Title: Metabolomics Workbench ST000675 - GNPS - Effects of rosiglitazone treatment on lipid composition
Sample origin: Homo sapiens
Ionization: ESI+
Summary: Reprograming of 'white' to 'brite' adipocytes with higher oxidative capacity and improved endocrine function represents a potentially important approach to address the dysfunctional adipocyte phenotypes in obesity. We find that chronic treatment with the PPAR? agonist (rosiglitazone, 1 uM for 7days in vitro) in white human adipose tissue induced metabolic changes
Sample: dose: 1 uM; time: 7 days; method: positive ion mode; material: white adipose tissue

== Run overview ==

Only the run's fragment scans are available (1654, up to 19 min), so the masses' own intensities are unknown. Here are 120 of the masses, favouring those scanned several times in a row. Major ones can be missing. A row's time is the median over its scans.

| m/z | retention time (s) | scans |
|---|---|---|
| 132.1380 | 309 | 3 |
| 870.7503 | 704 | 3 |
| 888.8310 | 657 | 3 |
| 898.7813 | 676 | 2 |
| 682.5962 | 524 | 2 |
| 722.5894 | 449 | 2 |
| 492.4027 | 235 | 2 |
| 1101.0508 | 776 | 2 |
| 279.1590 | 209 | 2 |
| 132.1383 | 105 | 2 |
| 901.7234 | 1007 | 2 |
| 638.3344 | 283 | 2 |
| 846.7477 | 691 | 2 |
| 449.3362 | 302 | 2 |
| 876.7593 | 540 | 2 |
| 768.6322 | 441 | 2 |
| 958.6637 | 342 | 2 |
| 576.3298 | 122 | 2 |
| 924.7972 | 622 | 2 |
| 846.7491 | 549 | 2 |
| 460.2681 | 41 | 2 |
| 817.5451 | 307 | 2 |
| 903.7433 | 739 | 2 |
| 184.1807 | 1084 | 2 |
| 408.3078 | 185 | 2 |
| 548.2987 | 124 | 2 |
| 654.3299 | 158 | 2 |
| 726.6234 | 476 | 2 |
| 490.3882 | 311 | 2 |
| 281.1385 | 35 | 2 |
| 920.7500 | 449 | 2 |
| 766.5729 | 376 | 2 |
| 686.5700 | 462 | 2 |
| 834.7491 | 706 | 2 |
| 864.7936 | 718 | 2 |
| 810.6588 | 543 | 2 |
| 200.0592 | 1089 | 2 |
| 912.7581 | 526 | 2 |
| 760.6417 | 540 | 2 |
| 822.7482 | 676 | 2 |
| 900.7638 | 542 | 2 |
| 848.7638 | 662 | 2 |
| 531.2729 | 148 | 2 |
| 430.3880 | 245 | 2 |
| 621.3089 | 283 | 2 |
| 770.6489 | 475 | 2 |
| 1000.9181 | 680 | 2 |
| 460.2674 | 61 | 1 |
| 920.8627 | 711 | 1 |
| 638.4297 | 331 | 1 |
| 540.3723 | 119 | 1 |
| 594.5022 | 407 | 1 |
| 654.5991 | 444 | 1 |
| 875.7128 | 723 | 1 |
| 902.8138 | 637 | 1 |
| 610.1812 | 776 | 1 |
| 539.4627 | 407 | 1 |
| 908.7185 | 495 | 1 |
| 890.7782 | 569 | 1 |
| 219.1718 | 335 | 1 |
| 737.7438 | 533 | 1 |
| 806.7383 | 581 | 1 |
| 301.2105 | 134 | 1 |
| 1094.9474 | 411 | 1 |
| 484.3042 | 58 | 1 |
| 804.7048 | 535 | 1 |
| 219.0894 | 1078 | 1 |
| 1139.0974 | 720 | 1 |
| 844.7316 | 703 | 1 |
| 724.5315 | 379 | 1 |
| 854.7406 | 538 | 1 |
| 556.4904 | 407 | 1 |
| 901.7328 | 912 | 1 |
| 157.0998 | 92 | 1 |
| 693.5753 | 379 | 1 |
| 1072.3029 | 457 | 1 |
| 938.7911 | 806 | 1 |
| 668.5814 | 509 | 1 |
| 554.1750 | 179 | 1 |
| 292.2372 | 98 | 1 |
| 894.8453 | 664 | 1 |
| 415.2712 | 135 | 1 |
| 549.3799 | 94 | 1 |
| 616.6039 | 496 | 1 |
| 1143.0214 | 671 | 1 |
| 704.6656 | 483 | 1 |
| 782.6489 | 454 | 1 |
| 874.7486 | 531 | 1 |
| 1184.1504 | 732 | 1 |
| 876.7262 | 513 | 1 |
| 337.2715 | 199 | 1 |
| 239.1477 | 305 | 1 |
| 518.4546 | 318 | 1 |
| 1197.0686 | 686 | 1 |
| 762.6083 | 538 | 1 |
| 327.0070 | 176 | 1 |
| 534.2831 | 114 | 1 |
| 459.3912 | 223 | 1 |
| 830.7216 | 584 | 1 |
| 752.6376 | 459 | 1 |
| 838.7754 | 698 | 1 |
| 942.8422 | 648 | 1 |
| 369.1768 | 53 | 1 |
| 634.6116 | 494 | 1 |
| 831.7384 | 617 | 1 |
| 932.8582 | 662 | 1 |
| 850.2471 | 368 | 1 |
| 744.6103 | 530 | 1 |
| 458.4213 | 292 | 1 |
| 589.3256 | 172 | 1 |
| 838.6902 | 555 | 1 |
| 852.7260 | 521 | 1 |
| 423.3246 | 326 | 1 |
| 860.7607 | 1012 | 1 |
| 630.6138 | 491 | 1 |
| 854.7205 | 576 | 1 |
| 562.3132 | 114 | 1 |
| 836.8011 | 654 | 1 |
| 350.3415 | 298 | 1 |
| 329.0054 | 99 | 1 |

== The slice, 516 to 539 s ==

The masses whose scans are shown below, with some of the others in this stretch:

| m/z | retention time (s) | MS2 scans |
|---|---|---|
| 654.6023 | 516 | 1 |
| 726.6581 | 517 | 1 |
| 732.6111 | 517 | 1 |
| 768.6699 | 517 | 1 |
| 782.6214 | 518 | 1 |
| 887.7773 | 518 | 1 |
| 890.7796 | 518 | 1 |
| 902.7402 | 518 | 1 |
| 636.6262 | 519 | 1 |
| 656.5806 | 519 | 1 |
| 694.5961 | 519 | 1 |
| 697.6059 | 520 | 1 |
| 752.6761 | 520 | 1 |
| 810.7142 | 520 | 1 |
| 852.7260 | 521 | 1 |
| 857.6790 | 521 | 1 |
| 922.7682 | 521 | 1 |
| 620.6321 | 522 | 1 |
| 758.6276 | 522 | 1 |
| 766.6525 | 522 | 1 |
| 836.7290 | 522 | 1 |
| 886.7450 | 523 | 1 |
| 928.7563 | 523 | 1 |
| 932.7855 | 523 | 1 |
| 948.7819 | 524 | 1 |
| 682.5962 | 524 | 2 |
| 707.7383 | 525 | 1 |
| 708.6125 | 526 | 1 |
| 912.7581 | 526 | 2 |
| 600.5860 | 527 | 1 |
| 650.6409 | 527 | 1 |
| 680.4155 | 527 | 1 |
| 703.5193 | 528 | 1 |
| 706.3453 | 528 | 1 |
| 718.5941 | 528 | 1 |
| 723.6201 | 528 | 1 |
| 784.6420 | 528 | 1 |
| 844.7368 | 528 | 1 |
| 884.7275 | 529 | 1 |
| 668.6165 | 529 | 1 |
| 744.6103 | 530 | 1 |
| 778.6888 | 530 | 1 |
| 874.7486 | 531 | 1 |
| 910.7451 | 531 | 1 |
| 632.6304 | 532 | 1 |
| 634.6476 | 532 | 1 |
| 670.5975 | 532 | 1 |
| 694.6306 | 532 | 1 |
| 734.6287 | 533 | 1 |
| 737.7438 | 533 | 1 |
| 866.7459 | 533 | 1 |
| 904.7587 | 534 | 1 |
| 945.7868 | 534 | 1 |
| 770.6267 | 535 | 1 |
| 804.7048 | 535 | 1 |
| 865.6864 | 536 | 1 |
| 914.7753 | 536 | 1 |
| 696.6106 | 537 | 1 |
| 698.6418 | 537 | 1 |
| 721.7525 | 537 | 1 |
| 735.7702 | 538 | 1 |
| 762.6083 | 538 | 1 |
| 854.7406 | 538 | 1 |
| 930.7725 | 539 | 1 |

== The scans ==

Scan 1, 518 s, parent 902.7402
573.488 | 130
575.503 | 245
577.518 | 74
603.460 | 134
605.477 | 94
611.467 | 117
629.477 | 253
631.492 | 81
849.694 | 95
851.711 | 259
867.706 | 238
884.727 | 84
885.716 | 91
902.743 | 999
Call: Ion formula C55H100NO8+; adduct and structure open. Likely class: Glycerolipids.
Peak assignments:
902.743 precursor
885.716 C55H97O8+ (loss of NH3)
867.706 C55H95O7+ (loss of H2O + NH3)
849.694 C55H93O6+ (loss of 2 H2O + NH3)
631.492 C39H67O6+
629.477 C39H65O6+
605.477 C37H65O6+
603.460 C37H63O6+
577.518 C37H69O4+
575.503 C37H67O4+
573.488 C37H65O4+

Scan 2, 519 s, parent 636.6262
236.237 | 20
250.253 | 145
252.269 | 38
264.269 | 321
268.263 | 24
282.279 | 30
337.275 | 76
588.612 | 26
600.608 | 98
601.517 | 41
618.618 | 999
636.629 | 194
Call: Cer 41:1;O2, C41H81NO3, [M+H]+; ceramide by its class-specific fragments.
Peak assignments:
636.629 precursor
618.618 C41H80NO2+ (loss of H2O)
600.608 C41H78NO+ (loss of 2 H2O)
337.275 C21H37O3+
264.269 C18H34N+
250.253 C17H32N+

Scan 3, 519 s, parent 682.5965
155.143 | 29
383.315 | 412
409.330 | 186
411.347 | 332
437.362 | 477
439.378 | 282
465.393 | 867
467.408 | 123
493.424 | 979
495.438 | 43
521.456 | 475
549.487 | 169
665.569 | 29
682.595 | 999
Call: [M+NH4]+ of TG 38:1, C41H76O6 (rule-based lipid annotation).
Peak assignments:
682.595 precursor
549.487 C35H65O4+ (loss of C6H15NO2)
521.456 C33H61O4+ (loss of C8H19NO2)
493.424 C31H57O4+ (loss of C10H23NO2)
467.408 C29H55O4+
465.393 C29H53O4+
439.378 C27H51O4+
437.362 C27H49O4+
411.347 C25H47O4+
409.330 C25H45O4+
383.315 C23H43O4+

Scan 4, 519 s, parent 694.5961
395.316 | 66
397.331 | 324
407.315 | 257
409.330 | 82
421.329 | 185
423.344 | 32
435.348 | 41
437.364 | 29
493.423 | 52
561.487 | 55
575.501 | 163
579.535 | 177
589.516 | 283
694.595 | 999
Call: Level 3: TG 39:2 | C42H76O6 | [M+NH4]+.
Peak assignments:
694.595 precursor
589.516 C38H69O4+ (loss of C4H11NO2)
579.535 C37H71O4+ (loss of C5H9NO2)
575.501 C37H67O4+ (loss of C5H13NO2)
561.487 C36H65O4+ (loss of C6H15NO2)
493.423 C31H57O4+
437.364 C27H49O4+
435.348 C27H47O4+
421.329 C26H45O4+
409.330 C25H45O4+
407.315 C25H43O4+
397.331 C24H45O4+
395.316 C24H43O4+

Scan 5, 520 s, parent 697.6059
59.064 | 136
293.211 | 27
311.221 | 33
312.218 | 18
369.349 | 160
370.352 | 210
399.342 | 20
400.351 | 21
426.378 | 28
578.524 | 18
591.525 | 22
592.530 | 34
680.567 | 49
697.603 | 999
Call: No confident formula. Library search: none.

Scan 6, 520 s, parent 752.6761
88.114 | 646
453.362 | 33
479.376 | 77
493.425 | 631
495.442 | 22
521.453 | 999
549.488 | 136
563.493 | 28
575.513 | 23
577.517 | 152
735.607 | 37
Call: Precursor ion composition C46H90NO6+; no structure assigned.
Peak assignments:
577.517 C37H69O4+ (loss of C9H21NO2)
549.488 C35H65O4+
493.425 C31H57O4+

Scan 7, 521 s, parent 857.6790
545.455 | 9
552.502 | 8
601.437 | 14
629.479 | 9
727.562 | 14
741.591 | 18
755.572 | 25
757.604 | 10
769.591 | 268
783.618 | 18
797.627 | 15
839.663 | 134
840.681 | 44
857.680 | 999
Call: Tentative composition C51H94NaO8+.
Peak assignments:
857.680 precursor
797.627 C48H86NaO7+ (loss of C3H8O)
783.618 C47H84NaO7+ (loss of C4H10O)
769.591 C46H82NaO7+ (loss of C5H12O)

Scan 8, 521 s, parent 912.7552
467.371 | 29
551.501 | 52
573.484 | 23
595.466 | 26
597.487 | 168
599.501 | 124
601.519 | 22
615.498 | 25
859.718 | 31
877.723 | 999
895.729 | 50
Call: Tentative composition C57H102NO7+.
Peak assignments:
877.723 C57H97O6+ (loss of H2O + NH3)
599.501 C39H67O4+
597.487 C39H65O4+
551.501 C35H67O4+

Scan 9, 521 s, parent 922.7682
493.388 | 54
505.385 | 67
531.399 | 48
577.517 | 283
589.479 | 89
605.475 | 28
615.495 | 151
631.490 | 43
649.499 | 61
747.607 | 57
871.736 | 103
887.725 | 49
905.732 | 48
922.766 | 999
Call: Tentative composition C55H104NO9+.

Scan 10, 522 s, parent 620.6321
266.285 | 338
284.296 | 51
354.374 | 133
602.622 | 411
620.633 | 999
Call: Ion formula C41H82NO2+; adduct and structure open. Likely class: Sphingolipids.
Peak assignments:
620.633 precursor
602.622 C41H80NO+ (loss of H2O)
354.374 C23H48NO+
284.296 C18H38NO+
266.285 C18H36N+
Structure candidates for C41H81NO2 [M+H]+, most likely first:
CCCCCCCCCCCCCC=CC(O)C(C)NC(=O)CCCCCCCCCCCCCCCCCCCCCC (in silico), p=0.21
none of these, p=0.79

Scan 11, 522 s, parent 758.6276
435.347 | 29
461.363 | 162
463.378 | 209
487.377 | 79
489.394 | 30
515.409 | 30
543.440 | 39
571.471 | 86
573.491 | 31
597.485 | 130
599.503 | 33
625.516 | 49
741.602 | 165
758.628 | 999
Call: [M+NH4]+ of TG 44:5, C47H80O6 (rule-based lipid annotation).
Peak assignments:
758.628 precursor
741.602 C47H81O6+ (loss of NH3)
625.516 C41H69O4+ (loss of C6H15NO2)
599.503 C39H67O4+ (loss of C8H17NO2)
597.485 C39H65O4+ (loss of C8H19NO2)
573.491 C37H65O4+ (loss of C10H19NO2)
571.471 C37H63O4+ (loss of C10H21NO2)
543.440 C35H59O4+
515.409 C33H55O4+
489.394 C31H53O4+
487.377 C31H51O4+
463.378 C29H51O4+
461.363 C29H49O4+
435.347 C27H47O4+

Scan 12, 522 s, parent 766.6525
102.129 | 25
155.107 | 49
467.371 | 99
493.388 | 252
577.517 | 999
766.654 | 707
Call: Tentative composition C46H88NO7+.
Peak assignments:
766.654 precursor
577.517 C37H69O4+ (loss of C9H19NO3)
493.388 C30H53O5+
467.371 C28H51O5+
155.107 C9H15O2+

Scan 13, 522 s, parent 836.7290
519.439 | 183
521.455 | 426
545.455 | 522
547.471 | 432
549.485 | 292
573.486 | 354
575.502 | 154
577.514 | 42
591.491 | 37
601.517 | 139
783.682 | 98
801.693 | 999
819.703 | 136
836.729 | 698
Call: Tentative composition C51H98NO7+.
Peak assignments:
836.729 precursor
819.703 C51H95O7+ (loss of NH3)
801.693 C51H93O6+ (loss of H2O + NH3)
783.682 C51H91O5+ (loss of 2 H2O + NH3)
575.502 C37H67O4+
549.485 C35H65O4+
547.471 C35H63O4+
521.455 C33H61O4+
519.439 C33H59O4+

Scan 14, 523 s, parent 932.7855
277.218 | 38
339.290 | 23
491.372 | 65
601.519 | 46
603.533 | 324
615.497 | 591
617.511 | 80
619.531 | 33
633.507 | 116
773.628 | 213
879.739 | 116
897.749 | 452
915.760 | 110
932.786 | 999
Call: Tentative composition C57H106NO8+.
Peak assignments:
932.786 precursor
915.760 C57H103O8+ (loss of NH3)
897.749 C57H101O7+ (loss of H2O + NH3)
879.739 C57H99O6+ (loss of 2 H2O + NH3)
773.628 C48H85O7+ (loss of C9H21NO)
633.507 C39H69O6+
619.531 C39H71O5+
617.511 C39H69O5+
615.497 C39H67O5+
603.533 C39H71O4+
601.519 C39H69O4+
277.218 C18H29O2+

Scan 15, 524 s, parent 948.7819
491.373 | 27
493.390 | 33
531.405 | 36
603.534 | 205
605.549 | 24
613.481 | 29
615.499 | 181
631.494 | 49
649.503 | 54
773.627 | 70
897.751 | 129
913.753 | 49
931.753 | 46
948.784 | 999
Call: Tentative composition C57H106NO9+.
Peak assignments:
948.784 precursor
913.753 C57H101O8+ (loss of H2O + NH3)
773.627 C48H85O7+ (loss of C9H21NO2)
649.503 C39H69O7+
631.494 C39H67O6+
615.499 C39H67O5+
605.549 C39H73O4+
603.534 C39H71O4+
531.405 C33H55O5+
493.390 C30H53O5+

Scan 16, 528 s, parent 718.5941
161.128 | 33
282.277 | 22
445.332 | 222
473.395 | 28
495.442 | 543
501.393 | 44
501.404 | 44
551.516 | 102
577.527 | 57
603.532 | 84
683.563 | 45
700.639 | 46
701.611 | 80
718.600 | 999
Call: C44H80NO6+; most likely C44H76O6 as [M+NH4]+. No structure assigned. A better scan would help confirm this.
Peak assignments:
718.600 precursor
683.563 C44H75O5+ (loss of H2O + NH3)
603.532 C39H71O4+ (loss of C5H9NO2)
551.516 C39H67O+ (loss of C5H13NO5)
501.393 C32H53O4+
495.442 C31H59O4+
445.332 C28H45O4+

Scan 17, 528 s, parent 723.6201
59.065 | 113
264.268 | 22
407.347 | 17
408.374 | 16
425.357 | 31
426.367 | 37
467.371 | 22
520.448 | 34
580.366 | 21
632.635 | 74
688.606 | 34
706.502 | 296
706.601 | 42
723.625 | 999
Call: Tentative composition C43H83N2O6+. Another ion of the same compound would help confirm this.

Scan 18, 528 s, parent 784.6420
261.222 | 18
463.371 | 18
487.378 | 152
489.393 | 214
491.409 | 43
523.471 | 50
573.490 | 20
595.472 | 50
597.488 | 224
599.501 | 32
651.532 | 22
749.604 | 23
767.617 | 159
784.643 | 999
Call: [M+NH4]+ of TG 46:6, C49H82O6 (rule-based lipid annotation).
Peak assignments:
784.643 precursor
767.617 C49H83O6+ (loss of NH3)
749.604 C49H81O5+ (loss of H2O + NH3)
651.532 C43H71O4+ (loss of C6H15NO2)
599.501 C39H67O4+ (loss of C10H19NO2)
597.488 C39H65O4+ (loss of C10H21NO2)
595.472 C39H63O4+ (loss of C10H23NO2)
573.490 C37H65O4+
523.471 C33H63O4+
491.409 C31H55O4+
489.393 C31H53O4+
487.378 C31H51O4+
261.222 C18H29O+

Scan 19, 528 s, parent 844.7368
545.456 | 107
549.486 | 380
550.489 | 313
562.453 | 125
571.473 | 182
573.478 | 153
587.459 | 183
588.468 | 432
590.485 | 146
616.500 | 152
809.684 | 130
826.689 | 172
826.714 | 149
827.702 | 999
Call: Ion formula C53H98NO6+; adduct and structure open. Likely class: Glycerolipids.
Peak assignments:
616.500 C38H66NO5+
588.468 C36H62NO5+
571.473 C37H63O4+
562.453 C34H60NO5+
550.489 C34H64NO4+
549.486 C35H65O4+
545.456 C35H61O4+

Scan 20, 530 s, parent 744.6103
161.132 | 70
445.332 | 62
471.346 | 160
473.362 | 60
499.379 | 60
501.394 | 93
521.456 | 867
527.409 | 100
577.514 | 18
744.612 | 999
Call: Tentative composition C46H82NO6+.
Peak assignments:
744.612 precursor
527.409 C34H55O4+
521.456 C33H61O4+
501.394 C32H53O4+
499.379 C32H51O4+
473.362 C30H49O4+
471.346 C30H47O4+
445.332 C28H45O4+
161.132 C12H17+

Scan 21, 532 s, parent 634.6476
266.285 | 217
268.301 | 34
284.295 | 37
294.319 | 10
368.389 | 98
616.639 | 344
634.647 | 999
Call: Ion formula C42H84NO2+; adduct and structure open.
Peak assignments:
634.647 precursor
616.639 C42H82NO+ (loss of H2O)
368.389 C24H50NO+
284.295 C18H38NO+
268.301 C18H38N+
266.285 C18H36N+

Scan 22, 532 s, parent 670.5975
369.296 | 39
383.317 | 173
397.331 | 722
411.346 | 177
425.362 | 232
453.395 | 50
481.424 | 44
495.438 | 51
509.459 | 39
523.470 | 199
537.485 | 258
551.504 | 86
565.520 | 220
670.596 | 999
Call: triacylglycerol; TG 37:0; C40H76O6; [M+NH4]+.
Peak assignments:
670.596 precursor
565.520 C36H69O4+ (loss of C4H11NO2)
551.504 C35H67O4+ (loss of C5H13NO2)
537.485 C34H65O4+ (loss of C6H15NO2)
523.470 C33H63O4+ (loss of C7H17NO2)
509.459 C32H61O4+ (loss of C8H19NO2)
495.438 C31H59O4+ (loss of C9H21NO2)
481.424 C30H57O4+ (loss of C10H23NO2)
453.395 C28H53O4+
425.362 C26H49O4+
411.346 C25H47O4+
397.331 C24H45O4+
383.317 C23H43O4+

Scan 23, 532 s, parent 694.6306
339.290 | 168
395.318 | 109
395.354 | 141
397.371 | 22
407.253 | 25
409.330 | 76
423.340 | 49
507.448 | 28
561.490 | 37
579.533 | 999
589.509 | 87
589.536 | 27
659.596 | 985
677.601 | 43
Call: Tentative composition C43H84NO5+.
Peak assignments:
659.596 C43H79O4+ (loss of H2O + NH3)
579.533 C37H71O4+ (loss of C6H13NO)
409.330 C25H45O4+
395.354 C25H47O3+
395.318 C24H43O4+
339.290 C21H39O3+

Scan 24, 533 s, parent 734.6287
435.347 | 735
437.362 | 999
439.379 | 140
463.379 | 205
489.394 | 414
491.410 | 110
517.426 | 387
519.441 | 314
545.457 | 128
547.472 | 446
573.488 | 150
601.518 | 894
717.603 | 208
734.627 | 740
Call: [M+NH4]+ of TG 42:3, C45H80O6 (rule-based lipid annotation).
Peak assignments:
734.627 precursor
717.603 C45H81O6+ (loss of NH3)
601.518 C39H69O4+ (loss of C6H15NO2)
573.488 C37H65O4+ (loss of C8H19NO2)
547.472 C35H63O4+ (loss of C10H21NO2)
545.457 C35H61O4+ (loss of C10H23NO2)
519.441 C33H59O4+
517.426 C33H57O4+
491.410 C31H55O4+
489.394 C31H53O4+
463.379 C29H51O4+
439.379 C27H51O4+
437.362 C27H49O4+
435.347 C27H47O4+

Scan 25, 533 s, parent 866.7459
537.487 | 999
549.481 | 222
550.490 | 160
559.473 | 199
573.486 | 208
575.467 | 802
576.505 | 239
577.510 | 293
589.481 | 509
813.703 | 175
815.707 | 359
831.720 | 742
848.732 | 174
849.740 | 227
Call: Tentative composition C52H100NO8+.
Peak assignments:
848.732 C52H98NO7+ (loss of H2O)
813.703 C52H93O6+ (loss of 2 H2O + NH3)
576.505 C36H66NO4+
537.487 C34H65O4+

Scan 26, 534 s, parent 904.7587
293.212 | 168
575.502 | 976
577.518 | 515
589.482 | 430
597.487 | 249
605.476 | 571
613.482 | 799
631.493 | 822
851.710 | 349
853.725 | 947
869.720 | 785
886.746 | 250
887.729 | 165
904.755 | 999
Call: Ion formula C55H102NO8+; adduct and structure open. Likely class: Glycerolipids.
Peak assignments:
904.755 precursor
887.729 C55H99O8+ (loss of NH3)
886.746 C55H100NO7+ (loss of H2O)
869.720 C55H97O7+ (loss of H2O + NH3)
851.710 C55H95O6+ (loss of 2 H2O + NH3)
631.493 C39H67O6+
605.476 C37H65O6+
589.482 C37H65O5+
577.518 C37H69O4+
575.502 C37H67O4+
293.212 C18H29O3+

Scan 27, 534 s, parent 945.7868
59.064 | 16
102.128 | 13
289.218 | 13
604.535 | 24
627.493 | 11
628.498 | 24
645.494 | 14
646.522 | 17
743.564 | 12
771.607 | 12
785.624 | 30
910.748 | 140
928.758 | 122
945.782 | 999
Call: Tentative composition C57H105N2O8+. Another ion of the same compound would help confirm this.
Peak assignments:
945.782 precursor
928.758 C57H102NO8+ (loss of NH3)
910.748 C57H100NO7+ (loss of H2O + NH3)
646.522 C36H72NO8+
628.498 C39H66NO5+
627.493 C35H67N2O7+
604.535 C38H70NO4+
289.218 C19H29O2+
102.128 C6H16N+

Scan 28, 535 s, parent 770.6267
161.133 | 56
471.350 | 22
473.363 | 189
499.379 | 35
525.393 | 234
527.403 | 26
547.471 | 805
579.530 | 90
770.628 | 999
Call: Tentative composition C48H84NO6+.
Peak assignments:
770.628 precursor
547.471 C35H63O4+
525.393 C34H53O4+
499.379 C32H51O4+
473.363 C30H49O4+
161.133 C12H17+

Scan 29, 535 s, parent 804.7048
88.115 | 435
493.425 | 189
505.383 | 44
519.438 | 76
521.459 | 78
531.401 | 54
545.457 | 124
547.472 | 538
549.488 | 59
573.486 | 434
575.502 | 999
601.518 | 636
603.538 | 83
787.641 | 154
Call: Ion formula C50H94NO6+; adduct and structure open. Likely class: Glycerolipids.
Peak assignments:
603.538 C39H71O4+
601.518 C39H69O4+
575.502 C37H67O4+
573.486 C37H65O4+
549.488 C35H65O4+
547.472 C35H63O4+
545.457 C35H61O4+
521.459 C33H61O4+
519.438 C33H59O4+
493.425 C31H57O4+

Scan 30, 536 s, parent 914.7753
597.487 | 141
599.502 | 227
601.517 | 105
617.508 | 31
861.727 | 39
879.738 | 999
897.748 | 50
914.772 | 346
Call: Ion formula C57H104NO7+; adduct and structure open.

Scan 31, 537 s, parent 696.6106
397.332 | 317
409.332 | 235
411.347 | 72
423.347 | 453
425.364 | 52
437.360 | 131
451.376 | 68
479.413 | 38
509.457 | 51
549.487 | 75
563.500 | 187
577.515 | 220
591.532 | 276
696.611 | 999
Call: Level 3: TG 39:1 | C42H78O6 | [M+NH4]+.
Peak assignments:
696.611 precursor
591.532 C38H71O4+ (loss of C4H11NO2)
549.487 C35H65O4+ (loss of C7H17NO2)
509.457 C32H61O4+ (loss of C10H21NO2)
479.413 C30H55O4+
451.376 C28H51O4+
437.360 C27H49O4+
425.364 C26H49O4+
423.347 C26H47O4+
411.347 C25H47O4+
409.332 C25H45O4+
397.332 C24H45O4+

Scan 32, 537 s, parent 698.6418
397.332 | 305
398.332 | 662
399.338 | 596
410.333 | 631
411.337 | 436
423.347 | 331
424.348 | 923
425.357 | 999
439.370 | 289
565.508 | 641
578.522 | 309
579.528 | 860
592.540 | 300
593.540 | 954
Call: Tentative composition C44H85NNaO3+. Another ion of the same compound would help confirm this.

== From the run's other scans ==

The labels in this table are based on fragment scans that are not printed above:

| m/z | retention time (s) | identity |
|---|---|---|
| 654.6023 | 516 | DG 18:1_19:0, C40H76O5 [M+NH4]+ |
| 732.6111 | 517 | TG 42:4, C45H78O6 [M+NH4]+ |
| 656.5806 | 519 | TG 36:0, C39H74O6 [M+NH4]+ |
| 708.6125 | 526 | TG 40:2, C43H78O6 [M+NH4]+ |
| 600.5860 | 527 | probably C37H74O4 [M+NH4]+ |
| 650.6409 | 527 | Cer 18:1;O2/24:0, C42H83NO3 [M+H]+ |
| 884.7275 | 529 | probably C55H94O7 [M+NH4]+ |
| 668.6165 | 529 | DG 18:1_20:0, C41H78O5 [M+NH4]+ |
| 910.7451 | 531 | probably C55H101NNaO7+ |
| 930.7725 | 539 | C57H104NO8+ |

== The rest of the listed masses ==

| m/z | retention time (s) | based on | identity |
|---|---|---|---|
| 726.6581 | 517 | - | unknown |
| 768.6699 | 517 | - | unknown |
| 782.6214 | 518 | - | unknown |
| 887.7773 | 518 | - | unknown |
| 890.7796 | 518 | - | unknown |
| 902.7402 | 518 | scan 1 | C55H100NO8+ |
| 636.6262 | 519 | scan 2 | Cer 41:1;O2, C41H81NO3 [M+H]+ |
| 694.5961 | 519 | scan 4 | TG 39:2, C42H76O6 [M+NH4]+ |
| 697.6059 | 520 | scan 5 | unknown |
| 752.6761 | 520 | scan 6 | C46H90NO6+ |
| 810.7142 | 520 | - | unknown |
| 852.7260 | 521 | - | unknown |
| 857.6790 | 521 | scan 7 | tentatively C51H94NaO8+ |
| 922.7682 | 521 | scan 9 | tentatively C55H104NO9+ |
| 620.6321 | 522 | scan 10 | C41H82NO2+ |
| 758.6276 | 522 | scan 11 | TG 44:5, C47H80O6 [M+NH4]+ |
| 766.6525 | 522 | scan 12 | tentatively C46H88NO7+ |
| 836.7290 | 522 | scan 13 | tentatively C51H98NO7+ |
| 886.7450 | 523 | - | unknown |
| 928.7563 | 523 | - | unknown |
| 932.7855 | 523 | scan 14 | tentatively C57H106NO8+ |
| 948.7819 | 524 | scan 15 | tentatively C57H106NO9+ |
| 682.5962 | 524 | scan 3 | TG 38:1, C41H76O6 [M+NH4]+ |
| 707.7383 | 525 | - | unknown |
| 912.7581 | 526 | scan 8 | tentatively C57H102NO7+ |
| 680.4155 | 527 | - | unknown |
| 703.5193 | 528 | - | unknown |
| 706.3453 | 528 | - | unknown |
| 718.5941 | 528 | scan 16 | probably C44H76O6 [M+NH4]+ |
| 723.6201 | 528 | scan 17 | tentatively C43H83N2O6+ |
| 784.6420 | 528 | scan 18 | TG 46:6, C49H82O6 [M+NH4]+ |
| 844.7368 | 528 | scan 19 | C53H98NO6+ |
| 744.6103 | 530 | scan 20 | tentatively C46H82NO6+ |
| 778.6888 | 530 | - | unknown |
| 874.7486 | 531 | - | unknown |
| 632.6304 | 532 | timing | probably [M+H-H2O]+ of the molecule that gives 650.6409 (Cer 18:1;O2/24:0) |
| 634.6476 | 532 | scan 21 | C42H84NO2+ |
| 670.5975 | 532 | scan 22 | TG 37:0, C40H76O6 [M+NH4]+ |
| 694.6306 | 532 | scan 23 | tentatively C43H84NO5+ |
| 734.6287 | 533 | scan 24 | TG 42:3, C45H80O6 [M+NH4]+ |
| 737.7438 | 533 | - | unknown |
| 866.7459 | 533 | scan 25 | tentatively C52H100NO8+ |
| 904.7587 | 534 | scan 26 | C55H102NO8+ |
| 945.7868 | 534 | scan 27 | tentatively C57H105N2O8+ |
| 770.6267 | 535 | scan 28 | tentatively C48H84NO6+ |
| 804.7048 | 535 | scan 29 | C50H94NO6+ |
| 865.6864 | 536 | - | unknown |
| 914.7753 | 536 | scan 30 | probably C57H104NO7+ |
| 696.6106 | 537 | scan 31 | TG 39:1, C42H78O6 [M+NH4]+ |
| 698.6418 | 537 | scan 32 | tentatively C44H85NNaO3+ |
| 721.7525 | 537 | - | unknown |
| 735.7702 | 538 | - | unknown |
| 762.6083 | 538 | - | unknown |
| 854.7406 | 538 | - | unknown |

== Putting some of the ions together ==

- At 527 s, 2 masses probably come from one molecule, Cer 18:1;O2/24:0 (C42H83NO3): 650.6409 [M+H]+ and 632.6304 [M+H-H2O]+.